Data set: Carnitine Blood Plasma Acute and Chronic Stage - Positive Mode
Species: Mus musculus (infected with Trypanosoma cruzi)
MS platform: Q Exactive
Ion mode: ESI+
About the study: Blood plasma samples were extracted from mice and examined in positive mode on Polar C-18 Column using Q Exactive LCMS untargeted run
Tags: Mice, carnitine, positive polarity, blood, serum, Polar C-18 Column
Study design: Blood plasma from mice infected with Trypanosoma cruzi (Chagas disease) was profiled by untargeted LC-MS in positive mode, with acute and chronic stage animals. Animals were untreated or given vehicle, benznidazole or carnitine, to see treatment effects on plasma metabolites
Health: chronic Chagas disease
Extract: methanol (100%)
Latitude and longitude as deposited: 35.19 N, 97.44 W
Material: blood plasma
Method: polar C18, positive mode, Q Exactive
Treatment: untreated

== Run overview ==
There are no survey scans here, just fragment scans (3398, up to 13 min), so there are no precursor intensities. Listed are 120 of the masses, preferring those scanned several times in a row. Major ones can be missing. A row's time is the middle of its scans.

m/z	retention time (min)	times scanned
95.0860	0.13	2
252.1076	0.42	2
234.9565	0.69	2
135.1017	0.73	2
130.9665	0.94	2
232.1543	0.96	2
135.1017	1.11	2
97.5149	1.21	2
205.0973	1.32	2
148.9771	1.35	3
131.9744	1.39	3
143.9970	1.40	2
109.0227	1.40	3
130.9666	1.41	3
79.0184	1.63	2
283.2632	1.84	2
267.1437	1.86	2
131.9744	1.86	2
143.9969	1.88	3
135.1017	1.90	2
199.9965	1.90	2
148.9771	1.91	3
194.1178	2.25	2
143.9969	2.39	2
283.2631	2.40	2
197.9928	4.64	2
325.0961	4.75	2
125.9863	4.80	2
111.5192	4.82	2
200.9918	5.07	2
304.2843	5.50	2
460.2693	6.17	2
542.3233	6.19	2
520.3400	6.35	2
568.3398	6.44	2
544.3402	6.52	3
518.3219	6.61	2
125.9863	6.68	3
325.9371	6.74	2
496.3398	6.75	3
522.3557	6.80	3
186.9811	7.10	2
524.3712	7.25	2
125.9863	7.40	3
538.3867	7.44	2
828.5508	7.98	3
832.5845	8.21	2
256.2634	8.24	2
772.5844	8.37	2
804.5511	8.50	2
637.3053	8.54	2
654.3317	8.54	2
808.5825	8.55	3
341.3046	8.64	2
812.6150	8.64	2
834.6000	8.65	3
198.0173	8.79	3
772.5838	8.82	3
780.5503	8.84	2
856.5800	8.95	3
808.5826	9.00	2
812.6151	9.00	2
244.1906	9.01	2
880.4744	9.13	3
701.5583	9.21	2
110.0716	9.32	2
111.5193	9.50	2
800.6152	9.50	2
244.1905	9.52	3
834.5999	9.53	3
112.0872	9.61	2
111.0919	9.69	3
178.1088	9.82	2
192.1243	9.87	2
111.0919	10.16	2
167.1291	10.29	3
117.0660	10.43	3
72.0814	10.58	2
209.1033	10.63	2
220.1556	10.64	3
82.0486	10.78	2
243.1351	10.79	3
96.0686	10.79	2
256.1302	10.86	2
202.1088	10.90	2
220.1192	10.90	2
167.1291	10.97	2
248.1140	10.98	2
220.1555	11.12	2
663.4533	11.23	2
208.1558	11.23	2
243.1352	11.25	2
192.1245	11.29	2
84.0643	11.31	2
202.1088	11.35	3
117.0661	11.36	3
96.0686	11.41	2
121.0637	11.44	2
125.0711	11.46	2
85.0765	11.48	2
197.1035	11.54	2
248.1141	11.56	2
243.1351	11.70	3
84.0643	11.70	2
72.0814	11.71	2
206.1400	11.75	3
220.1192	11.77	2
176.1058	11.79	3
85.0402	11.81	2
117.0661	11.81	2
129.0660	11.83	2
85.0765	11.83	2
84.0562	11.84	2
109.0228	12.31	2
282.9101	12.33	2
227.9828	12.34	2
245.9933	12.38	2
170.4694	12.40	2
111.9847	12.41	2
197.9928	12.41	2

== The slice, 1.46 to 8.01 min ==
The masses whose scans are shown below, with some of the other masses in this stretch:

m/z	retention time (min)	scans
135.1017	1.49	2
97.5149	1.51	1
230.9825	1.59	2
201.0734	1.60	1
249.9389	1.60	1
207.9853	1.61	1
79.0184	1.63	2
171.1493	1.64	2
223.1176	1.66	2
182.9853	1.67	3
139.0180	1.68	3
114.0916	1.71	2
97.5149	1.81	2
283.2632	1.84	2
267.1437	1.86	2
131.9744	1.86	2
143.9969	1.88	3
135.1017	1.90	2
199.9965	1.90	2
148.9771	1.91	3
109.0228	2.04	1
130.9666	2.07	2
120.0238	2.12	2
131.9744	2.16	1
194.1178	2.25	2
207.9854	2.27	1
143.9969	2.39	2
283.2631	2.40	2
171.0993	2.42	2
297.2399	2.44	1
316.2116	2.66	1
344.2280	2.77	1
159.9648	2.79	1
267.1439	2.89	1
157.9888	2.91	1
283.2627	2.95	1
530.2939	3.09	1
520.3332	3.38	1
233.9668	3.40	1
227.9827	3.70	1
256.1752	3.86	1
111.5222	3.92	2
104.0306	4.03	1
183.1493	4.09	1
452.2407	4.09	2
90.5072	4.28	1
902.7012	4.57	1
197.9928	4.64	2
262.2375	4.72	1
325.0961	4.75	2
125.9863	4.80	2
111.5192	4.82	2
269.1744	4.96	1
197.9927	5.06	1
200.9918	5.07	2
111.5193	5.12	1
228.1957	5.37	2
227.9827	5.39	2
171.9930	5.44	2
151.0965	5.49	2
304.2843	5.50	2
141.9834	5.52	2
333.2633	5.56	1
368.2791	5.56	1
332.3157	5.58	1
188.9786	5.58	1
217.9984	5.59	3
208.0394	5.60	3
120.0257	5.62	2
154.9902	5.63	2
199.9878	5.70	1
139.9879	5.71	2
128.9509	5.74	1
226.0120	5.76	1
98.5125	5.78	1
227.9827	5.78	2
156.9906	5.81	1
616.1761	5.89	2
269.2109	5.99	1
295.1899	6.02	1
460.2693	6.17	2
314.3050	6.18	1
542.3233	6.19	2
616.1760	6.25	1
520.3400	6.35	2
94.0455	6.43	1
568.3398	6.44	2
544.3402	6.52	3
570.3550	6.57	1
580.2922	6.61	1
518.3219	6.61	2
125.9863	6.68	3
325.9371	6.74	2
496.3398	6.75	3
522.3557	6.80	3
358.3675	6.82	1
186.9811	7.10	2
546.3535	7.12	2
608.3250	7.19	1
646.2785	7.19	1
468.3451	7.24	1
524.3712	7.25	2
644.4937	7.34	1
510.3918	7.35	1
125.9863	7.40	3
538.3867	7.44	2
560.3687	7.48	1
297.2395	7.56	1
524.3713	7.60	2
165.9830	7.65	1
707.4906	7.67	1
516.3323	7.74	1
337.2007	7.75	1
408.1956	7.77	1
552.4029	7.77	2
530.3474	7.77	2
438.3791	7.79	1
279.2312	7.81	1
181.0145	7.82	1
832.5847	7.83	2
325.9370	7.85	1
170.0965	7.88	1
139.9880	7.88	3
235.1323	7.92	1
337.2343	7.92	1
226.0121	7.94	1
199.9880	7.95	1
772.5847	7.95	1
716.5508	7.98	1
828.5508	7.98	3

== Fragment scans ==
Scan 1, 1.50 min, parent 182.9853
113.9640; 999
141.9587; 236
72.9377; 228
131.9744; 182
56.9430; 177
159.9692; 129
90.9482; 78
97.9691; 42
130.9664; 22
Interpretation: Likely inorganic or metal-containing ion.

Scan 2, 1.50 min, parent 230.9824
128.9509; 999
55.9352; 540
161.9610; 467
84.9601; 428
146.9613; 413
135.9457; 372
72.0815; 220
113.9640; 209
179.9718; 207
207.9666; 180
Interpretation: Likely inorganic or metal-containing ion.

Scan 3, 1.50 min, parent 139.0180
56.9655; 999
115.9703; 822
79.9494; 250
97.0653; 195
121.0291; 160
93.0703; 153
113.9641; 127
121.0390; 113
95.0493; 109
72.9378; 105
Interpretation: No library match. Formula: undetermined.

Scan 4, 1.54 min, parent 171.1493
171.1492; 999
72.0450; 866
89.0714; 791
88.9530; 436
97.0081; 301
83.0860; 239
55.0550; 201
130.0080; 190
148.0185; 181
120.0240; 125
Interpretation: Tentatively 3-Cyclohexyl-1,1-dimethylurea, CN(C)C(=O)NC1CCCCC1 (C9H18N2O, [M+H]+).
Candidates for C9H18N2O [M+H]+, with the chance of each:
56% 3-Cyclohexyl-1,1-dimethylurea, CN(C)C(=O)NC1CCCCC1
44% none of these
Peak assignments:
m/z 171.1492 C9H19N2O+ precursor
m/z 89.0714 C3H9N2O+ (loss of C6H10)
m/z 83.0860 C6H11+ (loss of C3H8N2O)
m/z 72.0450 C3H6NO+ (loss of C6H13N)
m/z 55.0550 C4H7+

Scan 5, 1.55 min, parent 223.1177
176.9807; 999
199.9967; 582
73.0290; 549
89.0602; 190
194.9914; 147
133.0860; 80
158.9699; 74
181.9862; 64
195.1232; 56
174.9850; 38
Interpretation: Ion formula C9H19O6+; adduct and structure open. Some main peaks are unassigned, so the spectrum may be mixed.

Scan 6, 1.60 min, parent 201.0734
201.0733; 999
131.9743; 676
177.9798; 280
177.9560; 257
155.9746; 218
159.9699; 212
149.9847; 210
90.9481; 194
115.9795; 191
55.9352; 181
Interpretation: Likely inorganic or metal-containing ion.

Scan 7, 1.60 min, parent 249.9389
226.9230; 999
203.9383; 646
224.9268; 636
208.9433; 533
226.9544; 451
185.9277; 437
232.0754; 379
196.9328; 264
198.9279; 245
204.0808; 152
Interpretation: Likely inorganic or metal-containing ion.

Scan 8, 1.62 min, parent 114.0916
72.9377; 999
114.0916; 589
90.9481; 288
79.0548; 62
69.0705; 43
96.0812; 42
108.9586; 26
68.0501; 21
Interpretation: Tentative composition C6H12NO+. Some main peaks are unassigned, so the spectrum may be mixed.

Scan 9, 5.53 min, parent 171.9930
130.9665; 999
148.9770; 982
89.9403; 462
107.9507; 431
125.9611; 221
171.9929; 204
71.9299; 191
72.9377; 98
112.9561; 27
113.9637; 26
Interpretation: Likely inorganic or metal-containing ion.

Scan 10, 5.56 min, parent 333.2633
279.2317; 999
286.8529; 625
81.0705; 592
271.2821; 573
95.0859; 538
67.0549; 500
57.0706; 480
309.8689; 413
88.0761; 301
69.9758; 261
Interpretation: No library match. Formula: undetermined. Losses from the precursor: 3 H2O to 279.2317. By mass alone: 95.0859 C7H11+, 88.0761 C4H10NO+, 81.0705 C6H9+, 67.0549 C5H7+, 57.0706 C4H9+.

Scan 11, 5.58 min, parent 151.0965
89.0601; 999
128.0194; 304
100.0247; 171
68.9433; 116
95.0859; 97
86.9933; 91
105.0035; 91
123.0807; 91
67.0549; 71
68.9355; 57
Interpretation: Likely Triethylene glycol, OCCOCCOCCO (C6H14O4, [M+H]+). Class: Organooxygen compounds.
Candidates for C6H14O4 [M+H]+, with the chance of each:
78% Triethylene glycol, OCCOCCOCCO
22% none of these
Peak assignments:
m/z 89.0601 C4H9O2+ (loss of C2H6O2)
m/z 67.0549 C5H7+

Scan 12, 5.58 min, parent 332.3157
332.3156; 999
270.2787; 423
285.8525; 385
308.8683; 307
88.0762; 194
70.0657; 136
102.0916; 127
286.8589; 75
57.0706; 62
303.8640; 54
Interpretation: C19H42NO3+; most likely C19H41NO3 as [M+H]+. No structure assigned. Class: Organonitrogen compounds. This scan alone may not settle the call.
Candidates for C19H41NO3 [M+H]+, with the chance of each:
18% CCCCCCCCCCCCCN(CCO)CCOCCO (in silico)
82% none of these
Peak assignments:
m/z 332.3156 C19H42NO3+ precursor
m/z 270.2787 C17H36NO+ (loss of C2H6O2)
m/z 102.0916 C5H12NO+
m/z 88.0762 C4H10NO+
m/z 70.0657 C4H8N+
m/z 57.0706 C4H9+

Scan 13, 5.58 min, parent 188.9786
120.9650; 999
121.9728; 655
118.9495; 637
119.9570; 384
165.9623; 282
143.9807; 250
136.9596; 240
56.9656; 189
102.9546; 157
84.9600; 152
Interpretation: Likely inorganic or metal-containing ion.

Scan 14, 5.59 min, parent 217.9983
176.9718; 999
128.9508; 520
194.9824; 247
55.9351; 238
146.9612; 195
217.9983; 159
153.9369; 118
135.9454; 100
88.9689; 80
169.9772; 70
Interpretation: Likely inorganic or metal-containing ion.

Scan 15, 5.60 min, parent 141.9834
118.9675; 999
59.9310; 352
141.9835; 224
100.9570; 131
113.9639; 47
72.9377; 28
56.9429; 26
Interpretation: Likely inorganic or metal-containing ion. This scan alone may not settle the call.

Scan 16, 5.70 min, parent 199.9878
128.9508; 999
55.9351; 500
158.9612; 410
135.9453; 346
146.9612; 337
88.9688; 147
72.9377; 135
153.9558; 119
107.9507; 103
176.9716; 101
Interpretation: Likely inorganic or metal-containing ion.

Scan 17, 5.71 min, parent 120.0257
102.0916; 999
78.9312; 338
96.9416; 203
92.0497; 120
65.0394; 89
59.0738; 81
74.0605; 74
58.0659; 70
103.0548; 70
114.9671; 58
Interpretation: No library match. Formula: undetermined.

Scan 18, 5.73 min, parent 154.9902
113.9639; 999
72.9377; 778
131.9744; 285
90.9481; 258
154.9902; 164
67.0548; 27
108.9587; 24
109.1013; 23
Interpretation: Likely inorganic or metal-containing ion.

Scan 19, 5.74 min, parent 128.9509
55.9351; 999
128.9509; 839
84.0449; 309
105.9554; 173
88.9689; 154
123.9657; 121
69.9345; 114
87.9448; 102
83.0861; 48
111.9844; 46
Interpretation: Likely inorganic or metal-containing ion.

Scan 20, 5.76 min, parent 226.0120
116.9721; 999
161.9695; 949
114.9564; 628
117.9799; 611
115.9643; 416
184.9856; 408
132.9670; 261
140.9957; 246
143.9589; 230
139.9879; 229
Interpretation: Likely inorganic or metal-containing ion.

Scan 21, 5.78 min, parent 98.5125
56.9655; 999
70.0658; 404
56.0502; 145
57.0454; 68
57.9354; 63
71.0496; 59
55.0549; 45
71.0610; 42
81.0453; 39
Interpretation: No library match. Formula: undetermined.

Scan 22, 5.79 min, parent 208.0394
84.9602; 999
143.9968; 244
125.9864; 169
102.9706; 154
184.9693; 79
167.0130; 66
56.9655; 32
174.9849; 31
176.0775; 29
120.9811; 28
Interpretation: Probably not a sample metabolite as such: calcium adduct ion, CaC7H10N3O2+.

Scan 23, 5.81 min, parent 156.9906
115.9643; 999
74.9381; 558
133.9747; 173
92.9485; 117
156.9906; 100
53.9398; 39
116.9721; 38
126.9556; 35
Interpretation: Likely inorganic or metal-containing ion.

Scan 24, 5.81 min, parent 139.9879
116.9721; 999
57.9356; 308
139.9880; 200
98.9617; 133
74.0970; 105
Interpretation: Likely inorganic or metal-containing ion.

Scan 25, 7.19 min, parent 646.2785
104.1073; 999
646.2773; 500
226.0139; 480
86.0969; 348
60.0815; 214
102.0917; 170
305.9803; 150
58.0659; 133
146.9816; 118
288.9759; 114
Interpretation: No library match. Formula: undetermined. By mass alone: 104.1073 C5H14NO+, 102.0917 C5H12NO+, 86.0969 C5H12N+, 60.0815 C3H10N+, 58.0659 C3H8N+. Commonly read as 104.1073 (choline), though other structures fit.

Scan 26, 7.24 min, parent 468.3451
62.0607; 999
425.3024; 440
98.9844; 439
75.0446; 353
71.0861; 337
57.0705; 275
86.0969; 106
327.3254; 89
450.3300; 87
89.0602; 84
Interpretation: A weak lead: LPE O-18:0, C23H50NO6P, [M+H]+.
Peak assignments:
m/z 425.3024 C21H46O6P+ (loss of C2H5N)
m/z 327.3254 C21H43O2+
m/z 98.9844 H4O4P+
m/z 86.0969 C5H12N+
m/z 75.0446 C3H7O2+
m/z 71.0861 C5H11+
m/z 62.0607 C2H8NO+
m/z 57.0705 C4H9+

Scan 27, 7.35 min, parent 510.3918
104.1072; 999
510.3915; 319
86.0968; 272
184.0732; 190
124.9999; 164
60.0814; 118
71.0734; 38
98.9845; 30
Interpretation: C26H57NO6P+; most likely C26H56NO6P as [M+H]+. No structure assigned. Class: Glycerophospholipids.
Peak assignments:
m/z 510.3915 C26H57NO6P+ precursor
m/z 184.0732 C5H15NO4P+
m/z 124.9999 C2H6O4P+
m/z 104.1072 C5H14NO+
m/z 86.0968 C5H12N+
m/z 60.0814 C3H10N+

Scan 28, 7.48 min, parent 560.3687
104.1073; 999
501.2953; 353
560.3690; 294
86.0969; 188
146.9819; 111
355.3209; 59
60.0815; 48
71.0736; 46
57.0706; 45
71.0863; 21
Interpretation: A weak lead: LPC 19:0, C27H56NO7P, [M+Na]+.
Peak assignments:
m/z 560.3690 C27H56NNaO7P+ precursor
m/z 501.2953 C24H47NaO7P+ (loss of C3H9N)
m/z 355.3209 C22H43O3+
m/z 146.9819 C2H5NaO4P+
m/z 104.1073 C5H14NO+
m/z 86.0969 C5H12N+
m/z 60.0815 C3H10N+
m/z 57.0706 C4H9+

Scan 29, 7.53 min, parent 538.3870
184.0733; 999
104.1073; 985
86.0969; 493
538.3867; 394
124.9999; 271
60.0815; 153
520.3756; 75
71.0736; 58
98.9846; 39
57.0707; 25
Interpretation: Elutes with scan 28, and the two masses fit one molecule, C27H56NO7P, as [M+Na]+ there and [M+H]+ here. Lipid: LPC 19:0 (C27H56NO7P, [M+H]+).
Peak assignments:
m/z 538.3867 C27H57NO7P+ precursor
m/z 520.3756 C27H55NO6P+ (loss of H2O)
m/z 184.0733 C5H15NO4P+
m/z 124.9999 C2H6O4P+
m/z 104.1073 C5H14NO+
m/z 86.0969 C5H12N+
m/z 60.0815 C3H10N+

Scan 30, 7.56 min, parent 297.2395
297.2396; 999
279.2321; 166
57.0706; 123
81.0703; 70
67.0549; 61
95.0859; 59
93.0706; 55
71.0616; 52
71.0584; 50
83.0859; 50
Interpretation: Ion formula C16H34NaO3+; adduct and structure open. This ion alone may not settle the call.

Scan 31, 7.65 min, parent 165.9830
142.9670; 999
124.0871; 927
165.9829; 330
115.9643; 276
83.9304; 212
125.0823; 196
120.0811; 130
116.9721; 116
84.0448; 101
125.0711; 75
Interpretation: Likely inorganic or metal-containing ion.

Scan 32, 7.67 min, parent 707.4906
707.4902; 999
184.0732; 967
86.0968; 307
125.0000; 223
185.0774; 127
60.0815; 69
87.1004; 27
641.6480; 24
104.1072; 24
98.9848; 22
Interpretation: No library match. Formula: undetermined. By mass alone: 86.0968 C5H12N+, 60.0815 C3H10N+.

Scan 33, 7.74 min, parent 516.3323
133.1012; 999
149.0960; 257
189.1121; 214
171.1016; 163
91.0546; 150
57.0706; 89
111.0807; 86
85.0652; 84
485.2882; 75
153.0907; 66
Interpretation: C30H46NO6+; most likely C30H42O6 as [M+NH4]+. No structure assigned.
Peak assignments:
m/z 189.1121 C9H17O4+
m/z 171.1016 C9H15O3+
m/z 153.0907 C9H13O2+
m/z 149.0960 C10H13O+
m/z 133.1012 C10H13+
m/z 111.0807 C7H11O+
m/z 91.0546 C7H7+
m/z 85.0652 C5H9O+
m/z 57.0706 C4H9+

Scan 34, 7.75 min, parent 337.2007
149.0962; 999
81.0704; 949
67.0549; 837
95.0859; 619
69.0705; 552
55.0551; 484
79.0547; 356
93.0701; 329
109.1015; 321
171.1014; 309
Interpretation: C19H29O5+; most likely C19H28O5 as [M+H]+. No structure assigned. This scan alone may not settle the call.
Peak assignments:
m/z 171.1014 C9H15O3+
m/z 149.0962 C10H13O+
m/z 109.1015 C8H13+
m/z 95.0859 C7H11+
m/z 93.0701 C7H9+
m/z 81.0704 C6H9+
m/z 79.0547 C6H7+
m/z 69.0705 C5H9+
m/z 67.0549 C5H7+
m/z 55.0551 C4H7+

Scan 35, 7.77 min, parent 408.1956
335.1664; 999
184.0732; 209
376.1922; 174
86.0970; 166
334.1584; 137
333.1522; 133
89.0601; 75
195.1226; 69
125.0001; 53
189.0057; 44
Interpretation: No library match. Formula: undetermined. By mass alone: 89.0601 C4H9O2+, 86.0970 C5H12N+.

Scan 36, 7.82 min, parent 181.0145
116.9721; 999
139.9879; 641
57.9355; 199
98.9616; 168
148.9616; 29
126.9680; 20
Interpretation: Likely inorganic or metal-containing ion.

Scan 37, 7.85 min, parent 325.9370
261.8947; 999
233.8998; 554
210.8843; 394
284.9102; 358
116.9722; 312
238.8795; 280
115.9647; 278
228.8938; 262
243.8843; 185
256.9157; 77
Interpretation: Likely inorganic or metal-containing ion.

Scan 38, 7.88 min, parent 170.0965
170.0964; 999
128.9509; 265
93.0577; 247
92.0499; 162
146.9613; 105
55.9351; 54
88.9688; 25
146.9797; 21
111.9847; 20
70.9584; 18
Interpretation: Ion formula C12H12N+; adduct and structure open.

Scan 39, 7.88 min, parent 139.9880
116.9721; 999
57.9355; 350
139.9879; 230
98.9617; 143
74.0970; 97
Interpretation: Likely inorganic or metal-containing ion. This scan alone may not settle the call.

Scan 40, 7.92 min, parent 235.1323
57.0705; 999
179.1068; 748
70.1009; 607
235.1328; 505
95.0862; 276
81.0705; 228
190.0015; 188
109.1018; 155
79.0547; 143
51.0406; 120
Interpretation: Tentative composition C14H19O3+. This scan alone may not settle the call.
Peak assignments:
m/z 235.1328 C14H19O3+ precursor
m/z 179.1068 C11H15O2+ (loss of C3H4O)
m/z 109.1018 C8H13+
m/z 95.0862 C7H11+
m/z 81.0705 C6H9+
m/z 79.0547 C6H7+
m/z 57.0705 C4H9+

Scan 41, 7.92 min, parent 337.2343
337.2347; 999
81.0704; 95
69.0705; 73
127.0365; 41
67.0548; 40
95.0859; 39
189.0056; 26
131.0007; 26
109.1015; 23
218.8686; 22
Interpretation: C18H34NaO4+; most likely C18H34O4 as [M+Na]+. No structure assigned. This scan alone may not settle the call.
Peak assignments:
m/z 337.2347 C18H34NaO4+ precursor
m/z 127.0365 C4H8NaO3+
m/z 109.1015 C8H13+
m/z 95.0859 C7H11+
m/z 81.0704 C6H9+
m/z 69.0705 C5H9+
m/z 67.0548 C5H7+

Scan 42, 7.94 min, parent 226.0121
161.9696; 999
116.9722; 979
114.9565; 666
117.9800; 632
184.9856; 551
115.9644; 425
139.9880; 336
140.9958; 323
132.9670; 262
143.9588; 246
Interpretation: Likely inorganic or metal-containing ion.

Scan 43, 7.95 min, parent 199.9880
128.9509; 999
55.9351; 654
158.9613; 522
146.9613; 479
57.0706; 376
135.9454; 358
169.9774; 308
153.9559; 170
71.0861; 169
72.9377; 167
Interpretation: Likely inorganic or metal-containing ion.

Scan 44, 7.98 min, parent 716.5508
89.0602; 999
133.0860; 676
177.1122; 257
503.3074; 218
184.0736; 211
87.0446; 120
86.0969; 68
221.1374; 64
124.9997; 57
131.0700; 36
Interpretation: C36H78NO12+; most likely C36H74O12 as [M+NH4]+. No structure assigned. Class: Organooxygen compounds.
Candidates for C36H74O12 [M+NH4]+, with the chance of each:
46% CCCCCCCCCCCCCCOCCOCCOCCOCCOCCOCCOCCOCCOCCOCCOCCO
54% none of these
Peak assignments:
m/z 503.3074 C22H47O12+
m/z 177.1122 C8H17O4+
m/z 133.0860 C6H13O3+
m/z 89.0602 C4H9O2+
m/z 87.0446 C4H7O2+

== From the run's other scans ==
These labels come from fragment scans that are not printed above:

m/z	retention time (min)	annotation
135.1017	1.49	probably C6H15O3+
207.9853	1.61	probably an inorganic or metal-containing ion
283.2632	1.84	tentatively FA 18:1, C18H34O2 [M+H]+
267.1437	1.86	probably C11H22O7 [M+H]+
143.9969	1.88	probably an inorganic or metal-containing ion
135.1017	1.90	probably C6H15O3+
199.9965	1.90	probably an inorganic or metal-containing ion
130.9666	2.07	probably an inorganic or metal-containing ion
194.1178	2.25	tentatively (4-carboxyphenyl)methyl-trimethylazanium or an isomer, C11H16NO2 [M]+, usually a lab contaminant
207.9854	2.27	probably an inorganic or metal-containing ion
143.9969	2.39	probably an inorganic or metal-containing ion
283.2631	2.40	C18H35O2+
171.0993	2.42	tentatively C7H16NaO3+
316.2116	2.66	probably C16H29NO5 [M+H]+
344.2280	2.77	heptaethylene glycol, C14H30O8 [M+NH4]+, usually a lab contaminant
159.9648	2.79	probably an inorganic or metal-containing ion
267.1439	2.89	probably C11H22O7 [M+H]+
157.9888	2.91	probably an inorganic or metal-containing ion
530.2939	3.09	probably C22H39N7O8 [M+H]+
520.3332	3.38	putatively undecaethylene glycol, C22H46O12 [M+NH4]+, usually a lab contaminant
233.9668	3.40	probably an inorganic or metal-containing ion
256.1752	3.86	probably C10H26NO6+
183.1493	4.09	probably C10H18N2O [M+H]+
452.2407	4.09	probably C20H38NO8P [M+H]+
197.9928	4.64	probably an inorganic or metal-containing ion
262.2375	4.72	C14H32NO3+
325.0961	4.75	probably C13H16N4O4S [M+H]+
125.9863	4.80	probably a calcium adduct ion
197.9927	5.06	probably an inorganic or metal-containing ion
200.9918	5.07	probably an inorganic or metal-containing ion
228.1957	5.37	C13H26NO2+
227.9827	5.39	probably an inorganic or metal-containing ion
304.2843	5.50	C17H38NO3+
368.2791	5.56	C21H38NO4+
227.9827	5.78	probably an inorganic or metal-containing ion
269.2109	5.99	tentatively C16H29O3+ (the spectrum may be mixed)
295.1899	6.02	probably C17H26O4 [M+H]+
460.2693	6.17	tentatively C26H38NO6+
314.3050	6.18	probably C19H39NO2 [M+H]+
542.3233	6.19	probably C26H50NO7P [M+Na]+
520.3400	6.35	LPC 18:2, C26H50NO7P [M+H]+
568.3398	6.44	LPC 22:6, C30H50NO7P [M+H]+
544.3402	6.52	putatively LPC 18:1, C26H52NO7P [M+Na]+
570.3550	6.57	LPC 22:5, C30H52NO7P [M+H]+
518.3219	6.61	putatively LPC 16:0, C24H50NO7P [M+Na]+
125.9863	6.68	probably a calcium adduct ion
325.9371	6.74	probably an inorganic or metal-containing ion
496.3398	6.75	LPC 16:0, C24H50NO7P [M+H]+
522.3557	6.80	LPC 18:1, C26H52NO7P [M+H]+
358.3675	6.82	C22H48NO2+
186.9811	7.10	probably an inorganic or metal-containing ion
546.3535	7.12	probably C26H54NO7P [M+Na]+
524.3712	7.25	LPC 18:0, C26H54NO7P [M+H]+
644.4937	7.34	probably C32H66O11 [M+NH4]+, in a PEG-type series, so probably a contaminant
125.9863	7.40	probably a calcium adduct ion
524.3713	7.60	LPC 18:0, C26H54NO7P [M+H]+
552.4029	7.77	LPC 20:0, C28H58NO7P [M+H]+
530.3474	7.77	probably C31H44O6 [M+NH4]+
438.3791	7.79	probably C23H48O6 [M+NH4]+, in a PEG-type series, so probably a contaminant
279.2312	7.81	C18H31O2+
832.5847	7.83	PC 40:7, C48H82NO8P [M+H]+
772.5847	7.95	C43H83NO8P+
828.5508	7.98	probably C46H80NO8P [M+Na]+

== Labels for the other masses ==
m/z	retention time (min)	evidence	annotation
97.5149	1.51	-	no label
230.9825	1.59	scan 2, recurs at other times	probably an inorganic or metal-containing ion (perhaps background, or a peak's tail)
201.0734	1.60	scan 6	probably an inorganic or metal-containing ion
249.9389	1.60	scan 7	probably an inorganic or metal-containing ion
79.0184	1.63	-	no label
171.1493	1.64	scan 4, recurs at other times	tentatively 3-Cyclohexyl-1,1-dimethylurea, C9H18N2O [M+H]+ (perhaps background, or a peak's tail)
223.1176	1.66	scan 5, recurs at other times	probably C9H19O6+ (the spectrum may be mixed) (perhaps background, or a peak's tail)
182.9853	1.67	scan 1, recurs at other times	probably an inorganic or metal-containing ion (perhaps background, or a peak's tail)
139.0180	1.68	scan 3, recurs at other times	no label (perhaps background, or a peak's tail)
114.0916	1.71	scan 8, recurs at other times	tentatively C6H12NO+ (the spectrum may be mixed) (perhaps background, or a peak's tail)
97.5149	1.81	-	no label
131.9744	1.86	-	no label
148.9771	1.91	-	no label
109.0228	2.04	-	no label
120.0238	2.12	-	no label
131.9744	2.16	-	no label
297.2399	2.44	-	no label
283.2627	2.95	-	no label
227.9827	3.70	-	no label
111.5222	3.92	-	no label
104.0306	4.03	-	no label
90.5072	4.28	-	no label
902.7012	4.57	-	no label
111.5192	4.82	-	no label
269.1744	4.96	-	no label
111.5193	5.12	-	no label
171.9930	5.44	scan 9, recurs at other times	probably an inorganic or metal-containing ion (perhaps background, or a peak's tail)
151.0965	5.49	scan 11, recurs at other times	likely Triethylene glycol, C6H14O4 [M+H]+, usually a lab contaminant (perhaps background, or a peak's tail)
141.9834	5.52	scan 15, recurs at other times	probably an inorganic or metal-containing ion (perhaps background, or a peak's tail)
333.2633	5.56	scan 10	no label
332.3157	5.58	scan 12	probably C19H41NO3 [M+H]+
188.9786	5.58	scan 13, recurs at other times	probably an inorganic or metal-containing ion (perhaps background, or a peak's tail)
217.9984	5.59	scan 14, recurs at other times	probably an inorganic or metal-containing ion (perhaps background, or a peak's tail)
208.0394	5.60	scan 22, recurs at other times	probably a calcium adduct ion (perhaps background, or a peak's tail)
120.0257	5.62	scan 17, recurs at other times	no label (perhaps background, or a peak's tail)
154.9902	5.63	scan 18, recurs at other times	probably an inorganic or metal-containing ion (perhaps background, or a peak's tail)
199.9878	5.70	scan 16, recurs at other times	probably an inorganic or metal-containing ion (perhaps background, or a peak's tail)
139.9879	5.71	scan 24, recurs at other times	probably an inorganic or metal-containing ion (perhaps background, or a peak's tail)
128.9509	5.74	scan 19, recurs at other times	probably an inorganic or metal-containing ion (perhaps background, or a peak's tail)
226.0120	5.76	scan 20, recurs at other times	probably an inorganic or metal-containing ion (perhaps background, or a peak's tail)
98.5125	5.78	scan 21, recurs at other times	no label (perhaps background, or a peak's tail)
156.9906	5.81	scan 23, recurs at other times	probably an inorganic or metal-containing ion (perhaps background, or a peak's tail)
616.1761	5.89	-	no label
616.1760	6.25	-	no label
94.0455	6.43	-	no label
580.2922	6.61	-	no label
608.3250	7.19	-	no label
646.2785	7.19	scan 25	no label
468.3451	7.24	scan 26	tentatively LPE O-18:0, C23H50NO6P [M+H]+
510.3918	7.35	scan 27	probably C26H56NO6P [M+H]+
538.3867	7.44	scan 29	LPC 19:0, C27H56NO7P [M+H]+
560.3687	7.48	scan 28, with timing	probably [M+Na]+ of the molecule that gives 538.3867 (LPC 19:0)
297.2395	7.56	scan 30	probably C16H34NaO3+
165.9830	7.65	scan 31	probably an inorganic or metal-containing ion
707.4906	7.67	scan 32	no label
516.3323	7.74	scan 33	probably C30H42O6 [M+NH4]+
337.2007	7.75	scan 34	probably C19H28O5 [M+H]+
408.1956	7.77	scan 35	no label
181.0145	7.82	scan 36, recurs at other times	probably an inorganic or metal-containing ion (perhaps background, or a peak's tail)
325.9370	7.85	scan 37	probably an inorganic or metal-containing ion
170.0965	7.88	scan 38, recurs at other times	probably C12H12N+ (perhaps background, or a peak's tail)
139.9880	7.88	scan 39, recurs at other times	probably an inorganic or metal-containing ion (perhaps background, or a peak's tail)
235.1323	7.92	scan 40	tentatively C14H19O3+
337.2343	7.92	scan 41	probably C18H34O4 [M+Na]+
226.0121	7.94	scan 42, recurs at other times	probably an inorganic or metal-containing ion (perhaps background, or a peak's tail)
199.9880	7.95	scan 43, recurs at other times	probably an inorganic or metal-containing ion (perhaps background, or a peak's tail)
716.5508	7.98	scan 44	probably C36H74O12 [M+NH4]+, in a PEG-type series, so probably a contaminant

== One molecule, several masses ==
- At 7.44 min, 2 masses probably come from one molecule, LPC 19:0 (C27H56NO7P): 538.3867 [M+H]+ and 560.3687 [M+Na]+.